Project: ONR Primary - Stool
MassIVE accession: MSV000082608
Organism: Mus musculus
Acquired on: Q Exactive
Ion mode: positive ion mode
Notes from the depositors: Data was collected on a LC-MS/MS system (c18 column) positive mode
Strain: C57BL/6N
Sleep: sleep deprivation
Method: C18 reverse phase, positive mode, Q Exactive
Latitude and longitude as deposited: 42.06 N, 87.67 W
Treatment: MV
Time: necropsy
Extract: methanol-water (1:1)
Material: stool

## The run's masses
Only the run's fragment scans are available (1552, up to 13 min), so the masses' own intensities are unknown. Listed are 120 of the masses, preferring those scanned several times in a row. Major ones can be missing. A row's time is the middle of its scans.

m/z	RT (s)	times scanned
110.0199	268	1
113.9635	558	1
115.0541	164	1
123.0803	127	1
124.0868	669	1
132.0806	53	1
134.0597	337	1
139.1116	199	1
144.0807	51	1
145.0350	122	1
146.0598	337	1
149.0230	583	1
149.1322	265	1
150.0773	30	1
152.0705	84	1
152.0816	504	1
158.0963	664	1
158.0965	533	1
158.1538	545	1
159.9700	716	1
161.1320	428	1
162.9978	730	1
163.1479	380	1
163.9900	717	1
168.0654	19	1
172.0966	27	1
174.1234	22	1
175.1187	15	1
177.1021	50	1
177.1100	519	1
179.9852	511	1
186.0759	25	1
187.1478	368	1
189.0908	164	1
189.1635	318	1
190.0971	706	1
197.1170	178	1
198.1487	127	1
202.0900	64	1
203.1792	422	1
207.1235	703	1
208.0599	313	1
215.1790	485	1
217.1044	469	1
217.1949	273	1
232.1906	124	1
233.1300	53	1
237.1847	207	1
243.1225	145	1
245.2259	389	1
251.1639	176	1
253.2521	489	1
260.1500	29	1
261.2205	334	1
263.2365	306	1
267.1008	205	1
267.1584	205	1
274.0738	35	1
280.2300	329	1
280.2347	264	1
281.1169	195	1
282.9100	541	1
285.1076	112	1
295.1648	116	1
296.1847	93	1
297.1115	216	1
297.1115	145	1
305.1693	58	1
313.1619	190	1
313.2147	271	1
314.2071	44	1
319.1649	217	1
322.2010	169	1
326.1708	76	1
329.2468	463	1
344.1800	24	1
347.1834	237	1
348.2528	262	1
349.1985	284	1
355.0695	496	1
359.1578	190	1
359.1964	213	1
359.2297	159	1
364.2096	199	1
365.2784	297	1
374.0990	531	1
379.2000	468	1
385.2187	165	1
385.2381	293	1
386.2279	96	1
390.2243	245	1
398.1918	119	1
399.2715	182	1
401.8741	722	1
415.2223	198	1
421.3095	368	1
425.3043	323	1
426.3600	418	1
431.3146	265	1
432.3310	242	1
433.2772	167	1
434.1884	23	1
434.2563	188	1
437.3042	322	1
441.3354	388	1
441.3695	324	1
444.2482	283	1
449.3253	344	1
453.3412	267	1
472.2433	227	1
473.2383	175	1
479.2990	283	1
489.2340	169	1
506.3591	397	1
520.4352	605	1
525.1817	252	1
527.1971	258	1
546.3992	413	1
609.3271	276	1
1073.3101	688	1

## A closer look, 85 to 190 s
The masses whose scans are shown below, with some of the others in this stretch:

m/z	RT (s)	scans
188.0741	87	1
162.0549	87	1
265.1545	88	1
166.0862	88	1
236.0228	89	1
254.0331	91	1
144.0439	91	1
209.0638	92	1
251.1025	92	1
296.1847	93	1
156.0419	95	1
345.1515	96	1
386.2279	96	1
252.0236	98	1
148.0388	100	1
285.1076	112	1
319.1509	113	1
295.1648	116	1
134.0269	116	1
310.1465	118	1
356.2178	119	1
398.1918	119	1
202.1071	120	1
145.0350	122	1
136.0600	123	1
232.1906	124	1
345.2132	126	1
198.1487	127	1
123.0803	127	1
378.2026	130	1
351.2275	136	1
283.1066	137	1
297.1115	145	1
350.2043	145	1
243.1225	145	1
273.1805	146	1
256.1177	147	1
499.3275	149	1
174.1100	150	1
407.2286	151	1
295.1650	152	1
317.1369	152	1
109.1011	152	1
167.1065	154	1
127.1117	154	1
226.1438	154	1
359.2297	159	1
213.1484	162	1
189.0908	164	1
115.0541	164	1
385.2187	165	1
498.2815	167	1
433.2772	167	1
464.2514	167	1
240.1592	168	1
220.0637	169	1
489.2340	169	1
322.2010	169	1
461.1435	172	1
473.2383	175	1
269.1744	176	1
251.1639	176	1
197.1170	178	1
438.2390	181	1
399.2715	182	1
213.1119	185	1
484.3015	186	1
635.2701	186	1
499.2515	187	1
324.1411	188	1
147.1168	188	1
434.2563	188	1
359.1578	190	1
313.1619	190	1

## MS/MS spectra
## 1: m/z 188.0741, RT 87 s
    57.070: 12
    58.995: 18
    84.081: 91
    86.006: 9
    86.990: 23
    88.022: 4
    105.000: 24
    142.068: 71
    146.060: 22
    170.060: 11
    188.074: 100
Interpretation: C8H14NO2S+; most likely C8H13NO2S as [M+H]+. No structure assigned.
Peak assignments: m/z 57.070 C4H9+; m/z 58.995 C2H3S+; m/z 84.081 C5H10N+; m/z 86.006 C3H4NS+; m/z 86.990 C3H3OS+; m/z 88.022 C3H6NS+; m/z 105.000 C3H5O2S+; m/z 142.068 C7H12NS+; m/z 188.074 C8H14NO2S+ (precursor)
Ranked candidates for C8H13NO2S [M+H]+: 2-butan-2-yl-4,5-dihydro-1,3-thiazole-4-carboxylic acid, CCC(C)C1=NC(C(=O)O)CS1 (0.34); CCCCC1=NC(C(=O)O)CS1 (in silico) (0.11); something else (0.55)

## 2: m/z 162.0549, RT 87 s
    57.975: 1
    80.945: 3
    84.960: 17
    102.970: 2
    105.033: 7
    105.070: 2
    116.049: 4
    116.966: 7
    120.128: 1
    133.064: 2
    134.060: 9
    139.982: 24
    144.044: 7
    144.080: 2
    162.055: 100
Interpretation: C9H8NO2+; most likely C9H7NO2 as [M+H]+. No structure assigned.

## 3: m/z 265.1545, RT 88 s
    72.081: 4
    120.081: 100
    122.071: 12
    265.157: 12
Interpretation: Likely Phenylalanylvaline, CC(C)C(NC(=O)C(N)Cc1ccccc1)C(=O)O or a close isomer (C14H20N2O3, [M+H]+). Likely class: Carboxylic acids and derivatives.
Peak assignments: m/z 72.081 C4H10N+; m/z 120.081 C8H10N+; m/z 265.157 C14H21N2O3+ (precursor)

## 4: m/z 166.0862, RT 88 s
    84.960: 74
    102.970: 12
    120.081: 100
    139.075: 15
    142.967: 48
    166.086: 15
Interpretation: [M+H]+ of C9H11NO2; a weak lead is Phenylalanine, NC(Cc1ccccc1)C(=O)O or something close to it. Some main peaks are unassigned, so the spectrum may be mixed.

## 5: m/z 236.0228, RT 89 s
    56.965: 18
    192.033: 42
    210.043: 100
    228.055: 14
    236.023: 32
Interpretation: Probably not a sample metabolite as such: calcium adduct ion, CaC9H10NO4+.

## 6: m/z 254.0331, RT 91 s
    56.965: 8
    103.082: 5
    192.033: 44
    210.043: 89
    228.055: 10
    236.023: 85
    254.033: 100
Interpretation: Probably not a sample metabolite as such: calcium adduct ion, CaC9H12NO5+.

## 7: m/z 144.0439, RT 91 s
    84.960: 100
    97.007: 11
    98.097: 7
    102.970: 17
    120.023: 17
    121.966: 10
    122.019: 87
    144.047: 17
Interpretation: Elutes with scan 2, and together they fit one molecule, C9H7NO2, as [M+H]+ there and [M+H-H2O]+ here. That would make the ion C9H6NO+.

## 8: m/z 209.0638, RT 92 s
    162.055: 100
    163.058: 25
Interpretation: C10H10NO4+; most likely C10H9NO4 as [M+H]+. No structure assigned. What was isolated is the M+1 isotope of that ion.

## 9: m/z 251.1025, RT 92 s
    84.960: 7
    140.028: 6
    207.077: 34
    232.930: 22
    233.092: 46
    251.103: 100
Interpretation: C12H15N2O4+; most likely C12H14N2O4 as [M+H]+. No structure assigned.
Peak assignments: m/z 207.077 C10H11N2O3+; m/z 233.092 C12H13N2O3+; m/z 251.103 C12H15N2O4+ (precursor)
Ranked candidates for C12H14N2O4 [M+H]+: 2-(2-hydroxyethyl)-7,8-dimethoxyphthalazin-1(2H)-one, COc1ccc2cnn(CCO)c(=O)c2c1OC (0.33); 5-nitro-2-piperidin-1-ylbenzoic acid, O=C(O)c1cc([N+](=O)[O-])ccc1N1CCCCC1 (0.03); something else (0.64)

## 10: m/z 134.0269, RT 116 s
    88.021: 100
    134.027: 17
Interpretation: Thiazolidine-4-carboxylic acid, C4H7NO2S, [M+H]+, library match (level 2). SMILES O=C(O)C1CSCN1.
Peak assignments: m/z 88.021 C3H6NS+; m/z 134.027 C4H8NO2S+ (precursor)

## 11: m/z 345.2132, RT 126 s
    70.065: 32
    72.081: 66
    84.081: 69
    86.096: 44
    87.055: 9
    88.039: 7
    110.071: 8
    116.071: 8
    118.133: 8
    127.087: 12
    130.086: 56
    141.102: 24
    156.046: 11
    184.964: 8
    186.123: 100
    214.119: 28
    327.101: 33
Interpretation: C15H29N4O5+; most likely C15H28N4O5 as [M+H]+. No structure assigned.
Peak assignments: m/z 70.065 C4H8N+; m/z 72.081 C4H10N+; m/z 84.081 C5H10N+; m/z 86.096 C5H12N+; m/z 87.055 C3H7N2O+; m/z 88.039 C3H6NO2+; m/z 110.071 C5H8N3+; m/z 116.071 C5H10NO2+; m/z 118.133 C5H16N3+; m/z 127.087 C6H11N2O+; m/z 130.086 C6H12NO2+; m/z 141.102 C7H13N2O+; m/z 186.123 C8H16N3O2+; m/z 214.119 C9H16N3O3+
Ranked candidates for C15H28N4O5 [M+H]+: Asn-Val-Ile, CCC(C)C(NC(=O)C(NC(=O)C(N)CC(N)=O)C(C)C)C(=O)O (0.16); Asn-Val-Leu, CC(C)CC(NC(=O)C(NC(=O)C(N)CC(N)=O)C(C)C)C(=O)O (0.06); something else (0.78)

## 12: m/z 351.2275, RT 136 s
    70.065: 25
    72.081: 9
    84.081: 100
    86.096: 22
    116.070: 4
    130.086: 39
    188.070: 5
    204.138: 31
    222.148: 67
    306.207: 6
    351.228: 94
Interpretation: C19H31N2O4+ fits the precursor's mass; [M+H]+ of C19H30N2O4. Structure not assigned.
Peak assignments: m/z 70.065 C4H8N+; m/z 72.081 C4H10N+; m/z 84.081 C5H10N+; m/z 86.096 C5H12N+; m/z 116.070 C5H10NO2+; m/z 130.086 C6H12NO2+; m/z 188.070 C11H10NO2+; m/z 204.138 C13H18NO+; m/z 222.148 C13H20NO2+; m/z 306.207 C18H28NO3+; m/z 351.228 C19H31N2O4+ (precursor)

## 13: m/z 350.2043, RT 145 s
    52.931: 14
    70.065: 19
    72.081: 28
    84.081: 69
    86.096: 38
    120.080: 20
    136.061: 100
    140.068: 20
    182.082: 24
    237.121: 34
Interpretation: C16H29N3NaO4+; most likely C16H29N3O4 as [M+Na]+. No structure assigned. Another ion of the same compound would help confirm this.
Peak assignments: m/z 70.065 C4H8N+; m/z 72.081 C4H10N+; m/z 84.081 C5H10N+; m/z 86.096 C5H12N+; m/z 120.080 C8H10N+; m/z 136.061 C4H10NO4+; m/z 140.068 C5H11NNaO2+; m/z 182.082 C9H12NO3+; m/z 237.121 C10H18N2NaO3+

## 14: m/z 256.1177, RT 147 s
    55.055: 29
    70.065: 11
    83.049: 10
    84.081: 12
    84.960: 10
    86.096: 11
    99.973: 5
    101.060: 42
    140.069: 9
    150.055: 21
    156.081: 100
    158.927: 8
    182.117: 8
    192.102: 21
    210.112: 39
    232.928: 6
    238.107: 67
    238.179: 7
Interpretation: The ion is C12H18NO5+. Likely class: Carboxylic acids and derivatives.
Peak assignments: m/z 55.055 C4H7+; m/z 70.065 C4H8N+; m/z 83.049 C5H7O+; m/z 84.081 C5H10N+; m/z 86.096 C5H12N+; m/z 101.060 C5H9O2+; m/z 150.055 C8H8NO2+; m/z 156.081 C11H10N+; m/z 182.117 C10H16NO2+; m/z 192.102 C11H14NO2+; m/z 210.112 C11H16NO3+; m/z 238.107 C12H16NO4+

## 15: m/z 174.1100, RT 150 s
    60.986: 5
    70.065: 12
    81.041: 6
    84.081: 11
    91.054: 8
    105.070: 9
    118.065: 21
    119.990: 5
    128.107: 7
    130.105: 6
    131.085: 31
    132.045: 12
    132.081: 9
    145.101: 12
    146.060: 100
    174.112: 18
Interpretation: No confident match or formula.

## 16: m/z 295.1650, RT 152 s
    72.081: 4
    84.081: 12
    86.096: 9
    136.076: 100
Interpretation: [M+H]+ of C15H22N2O4: H-Tyr-Ile-OH, CCC(C)C(NC(=O)C(N)Cc1ccc(O)cc1)C(=O)O, or an isomer much like it.
Peak assignments: m/z 72.081 C4H10N+; m/z 84.081 C5H10N+; m/z 86.096 C5H12N+; m/z 136.076 C8H10NO+
Ranked candidates for C15H22N2O4 [M+H]+: H-Tyr-Ile-OH, CCC(C)C(NC(=O)C(N)Cc1ccc(O)cc1)C(=O)O (0.08); H-Tyr-Leu-OH, CC(C)CC(NC(=O)C(N)Cc1ccc(O)cc1)C(=O)O (0.08); something else (0.84)

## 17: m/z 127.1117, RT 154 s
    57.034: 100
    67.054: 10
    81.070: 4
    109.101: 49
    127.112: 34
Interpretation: C8H15O+; most likely C8H14O as [M+H]+. No structure assigned. Likely class: Organooxygen compounds.
Peak assignments: m/z 57.034 C3H5O+; m/z 67.054 C5H7+; m/z 81.070 C6H9+; m/z 109.101 C8H13+; m/z 127.112 C8H15O+ (precursor)
Ranked candidates for C8H14O [M+H]+: octenal, CCCCCC=CC=O (0.48); oct-6-en-3-one, CC=CCCC(=O)CC (0.07); 5-methylhept-2-enal, CCC(C)CC=CC=O (0.03); something else (0.42)

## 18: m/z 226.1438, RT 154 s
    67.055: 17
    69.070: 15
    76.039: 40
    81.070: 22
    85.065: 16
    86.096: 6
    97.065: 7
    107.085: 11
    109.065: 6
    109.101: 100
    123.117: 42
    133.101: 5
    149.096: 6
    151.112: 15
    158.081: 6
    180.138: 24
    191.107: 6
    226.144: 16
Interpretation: The ion is C12H20NO3+.
Peak assignments: m/z 67.055 C5H7+; m/z 69.070 C5H9+; m/z 76.039 C2H6NO2+; m/z 81.070 C6H9+; m/z 85.065 C5H9O+; m/z 86.096 C5H12N+; m/z 97.065 C6H9O+; m/z 107.085 C8H11+; m/z 109.065 C7H9O+; m/z 109.101 C8H13+; m/z 123.117 C9H15+; m/z 133.101 C10H13+; m/z 149.096 C10H13O+; m/z 151.112 C10H15O+; m/z 158.081 C7H12NO3+; m/z 180.138 C11H18NO+; m/z 191.107 C12H15O2+; m/z 226.144 C12H20NO3+ (precursor)

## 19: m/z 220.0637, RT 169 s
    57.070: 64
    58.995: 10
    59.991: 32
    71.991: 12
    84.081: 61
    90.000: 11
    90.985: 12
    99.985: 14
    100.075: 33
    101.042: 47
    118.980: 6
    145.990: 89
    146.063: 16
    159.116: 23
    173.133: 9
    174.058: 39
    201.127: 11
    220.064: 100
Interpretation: C8H14NO4S+; most likely C8H13NO4S as [M+H]+. No structure assigned.
Peak assignments: m/z 57.070 C4H9+; m/z 58.995 C2H3S+; m/z 59.991 CH2NS+; m/z 71.991 C2H2NS+; m/z 84.081 C5H10N+; m/z 90.000 C2H4NOS+; m/z 90.985 C2H3O2S+; m/z 99.985 C3H2NOS+; m/z 100.075 C5H10NO+; m/z 101.042 C5H9S+; m/z 118.980 C3H3O3S+; m/z 145.990 C4H4NO3S+; m/z 146.063 C6H12NOS+; m/z 174.058 C7H12NO2S+; m/z 220.064 C8H14NO4S+ (precursor)

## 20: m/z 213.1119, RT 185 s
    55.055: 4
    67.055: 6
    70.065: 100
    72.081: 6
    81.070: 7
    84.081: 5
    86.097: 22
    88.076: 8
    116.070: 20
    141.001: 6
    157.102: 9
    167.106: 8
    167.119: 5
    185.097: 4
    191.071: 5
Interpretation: By mass alone: 88.076 C4H10NO+, 84.081 C5H10N+, 81.070 C6H9+, 72.081 C4H10N+, 70.065 C4H8N+, 67.055 C5H7+.

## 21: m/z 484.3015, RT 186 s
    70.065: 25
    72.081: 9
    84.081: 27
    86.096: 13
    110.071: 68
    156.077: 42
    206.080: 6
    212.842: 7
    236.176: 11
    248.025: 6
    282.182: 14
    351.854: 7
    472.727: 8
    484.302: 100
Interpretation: Tentative composition C24H42N3O7+.
Peak assignments: m/z 70.065 C4H8N+; m/z 72.081 C4H10N+; m/z 84.081 C5H10N+; m/z 86.096 C5H12N+; m/z 110.071 C5H8N3+; m/z 156.077 C6H10N3O2+; m/z 236.176 C13H22N3O+; m/z 484.302 C24H42N3O7+ (precursor)

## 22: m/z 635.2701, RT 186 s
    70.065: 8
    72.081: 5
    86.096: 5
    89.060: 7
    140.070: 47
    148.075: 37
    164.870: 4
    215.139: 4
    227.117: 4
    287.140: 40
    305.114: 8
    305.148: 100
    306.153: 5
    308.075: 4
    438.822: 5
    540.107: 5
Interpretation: By mass alone: 140.070 C7H10NO2+, 89.060 C4H9O2+, 86.096 C5H12N+, 72.081 C4H10N+, 70.065 C4H8N+.

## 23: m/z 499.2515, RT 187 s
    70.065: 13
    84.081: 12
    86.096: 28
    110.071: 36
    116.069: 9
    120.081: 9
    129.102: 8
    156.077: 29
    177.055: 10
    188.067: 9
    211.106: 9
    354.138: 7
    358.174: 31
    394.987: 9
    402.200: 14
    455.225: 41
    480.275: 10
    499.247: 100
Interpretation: By mass alone: 129.102 C6H13N2O+, 120.081 C8H10N+, 110.071 C5H8N3+, 86.096 C5H12N+, 84.081 C5H10N+, 70.065 C4H8N+.

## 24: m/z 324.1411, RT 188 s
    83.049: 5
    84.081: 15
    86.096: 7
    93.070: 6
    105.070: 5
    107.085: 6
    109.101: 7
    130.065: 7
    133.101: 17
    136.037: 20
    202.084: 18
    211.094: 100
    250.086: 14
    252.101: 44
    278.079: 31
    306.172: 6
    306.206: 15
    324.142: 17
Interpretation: Tentative composition C14H23NNaO6+. This scan alone may not settle the call.
Peak assignments: m/z 83.049 C5H7O+; m/z 84.081 C5H10N+; m/z 86.096 C5H12N+; m/z 93.070 C7H9+; m/z 105.070 C8H9+; m/z 107.085 C8H11+; m/z 109.101 C8H13+; m/z 130.065 C9H8N+; m/z 133.101 C10H13+; m/z 136.037 C5H7NNaO2+; m/z 202.084 C10H13NNaO2+; m/z 211.094 C9H16NaO4+; m/z 324.142 C14H23NNaO6+ (precursor)

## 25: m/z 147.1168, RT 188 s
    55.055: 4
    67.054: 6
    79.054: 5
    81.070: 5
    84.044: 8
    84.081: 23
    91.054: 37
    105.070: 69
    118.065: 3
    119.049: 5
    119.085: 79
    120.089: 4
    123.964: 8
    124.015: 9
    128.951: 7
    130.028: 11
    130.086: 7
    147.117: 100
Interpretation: Precursor loses C2H4 to 119.085, C3H6 to 105.070, C4H8 to 91.054. By mass alone: 119.085 C9H11+, 105.070 C8H9+, 91.054 C7H7+, 81.070 C6H9+, 79.054 C6H7+, 67.054 C5H7+.

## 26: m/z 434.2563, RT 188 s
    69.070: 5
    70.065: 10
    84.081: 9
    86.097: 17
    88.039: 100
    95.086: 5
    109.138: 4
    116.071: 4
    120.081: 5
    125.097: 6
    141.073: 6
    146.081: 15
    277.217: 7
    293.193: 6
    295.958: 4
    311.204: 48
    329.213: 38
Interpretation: Ranked ion formulas (unconfirmed): C21H40NO6S+ 0.77. If right, neutral C21H39NO6S, [M+H]+. Assuming C21H40NO6S+: fragment formulas: 329.213 C18H33O3S+, 311.204 C18H31O2S+, 293.193 C18H29OS+, 146.081 C6H12NO3+, 141.073 C8H13S+, 125.097 C8H13O+, 120.081 C8H10N+, 116.071 C5H10NO2+, 95.086 C7H11+, 88.039 C3H6NO2+, 86.097 C5H12N+, 84.081 C5H10N+, 70.065 C4H8N+, 69.070 C5H9+.

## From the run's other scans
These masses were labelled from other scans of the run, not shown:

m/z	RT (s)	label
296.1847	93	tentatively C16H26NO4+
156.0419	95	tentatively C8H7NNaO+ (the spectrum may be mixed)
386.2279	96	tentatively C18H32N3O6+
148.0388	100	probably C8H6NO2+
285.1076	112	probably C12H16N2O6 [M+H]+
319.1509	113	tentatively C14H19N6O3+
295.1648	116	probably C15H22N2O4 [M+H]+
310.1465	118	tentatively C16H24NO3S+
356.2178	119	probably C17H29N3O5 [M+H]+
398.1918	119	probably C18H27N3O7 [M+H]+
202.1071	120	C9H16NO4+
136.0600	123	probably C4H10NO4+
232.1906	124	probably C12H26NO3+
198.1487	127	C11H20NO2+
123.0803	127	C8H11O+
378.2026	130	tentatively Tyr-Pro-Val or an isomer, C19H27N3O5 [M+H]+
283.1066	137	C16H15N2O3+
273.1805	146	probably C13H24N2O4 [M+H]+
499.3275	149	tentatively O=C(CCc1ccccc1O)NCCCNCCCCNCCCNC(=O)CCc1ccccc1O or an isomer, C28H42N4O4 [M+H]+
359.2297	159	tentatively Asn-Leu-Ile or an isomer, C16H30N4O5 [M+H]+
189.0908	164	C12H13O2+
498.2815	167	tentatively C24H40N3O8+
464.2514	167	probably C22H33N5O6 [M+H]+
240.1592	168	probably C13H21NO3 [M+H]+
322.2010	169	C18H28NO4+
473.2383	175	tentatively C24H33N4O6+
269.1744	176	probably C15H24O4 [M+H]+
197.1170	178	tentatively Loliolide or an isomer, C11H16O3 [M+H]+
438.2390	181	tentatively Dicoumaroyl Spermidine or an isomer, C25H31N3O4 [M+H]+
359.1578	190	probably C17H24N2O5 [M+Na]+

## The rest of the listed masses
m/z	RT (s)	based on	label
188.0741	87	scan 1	probably C8H13NO2S [M+H]+
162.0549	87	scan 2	probably C9H7NO2 [M+H]+
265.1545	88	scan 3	likely Phenylalanylvaline or an isomer, C14H20N2O3 [M+H]+
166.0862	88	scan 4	tentatively Phenylalanine or an isomer, C9H11NO2 [M+H]+ (the spectrum may be mixed)
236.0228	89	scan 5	probably a calcium adduct ion
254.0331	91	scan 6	probably a calcium adduct ion
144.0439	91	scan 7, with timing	probably [M+H-H2O]+ of the molecule that gives 162.0549 (C9H7NO2)
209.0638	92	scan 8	perhaps an isotope peak of C10H10NO4+
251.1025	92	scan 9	probably C12H14N2O4 [M+H]+
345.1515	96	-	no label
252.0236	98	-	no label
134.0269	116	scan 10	putatively Thiazolidine-4-carboxylic acid, C4H7NO2S [M+H]+
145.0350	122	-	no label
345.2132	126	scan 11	probably C15H28N4O5 [M+H]+
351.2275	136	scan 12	probably C19H30N2O4 [M+H]+
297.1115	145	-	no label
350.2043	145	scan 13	probably C16H29N3O4 [M+Na]+
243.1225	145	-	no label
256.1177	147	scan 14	C12H18NO5+
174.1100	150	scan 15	no label
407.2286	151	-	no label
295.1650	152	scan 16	H-Tyr-Ile-OH or an isomer, C15H22N2O4 [M+H]+
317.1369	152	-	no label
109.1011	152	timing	probably [M+H-H2O]+ of the molecule that gives 127.1117 (C8H14O)
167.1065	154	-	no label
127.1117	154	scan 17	probably C8H14O [M+H]+
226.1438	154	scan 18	C12H20NO3+
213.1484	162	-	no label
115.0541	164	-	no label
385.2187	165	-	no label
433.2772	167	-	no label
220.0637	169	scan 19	probably C8H13NO4S [M+H]+
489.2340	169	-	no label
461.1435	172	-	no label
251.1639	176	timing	probably [M+H-H2O]+ of the molecule that gives 269.1744 (C15H24O4)
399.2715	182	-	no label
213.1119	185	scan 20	no label
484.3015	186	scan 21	tentatively C24H42N3O7+
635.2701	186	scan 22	no label
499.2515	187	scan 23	no label
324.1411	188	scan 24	tentatively C14H23NNaO6+
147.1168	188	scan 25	no label
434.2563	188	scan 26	no label
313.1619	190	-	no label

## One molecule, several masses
- At 87 s, 2 masses probably come from one molecule, C9H7NO2: 162.0549 [M+H]+ and 144.0439 [M+H-H2O]+.
- At 154 s, 2 masses probably come from one molecule, C8H14O: 127.1117 [M+H]+ and 109.1011 [M+H-H2O]+.
- At 176 s, 2 masses probably come from one molecule, C15H24O4: 269.1744 [M+H]+ and 251.1639 [M+H-H2O]+.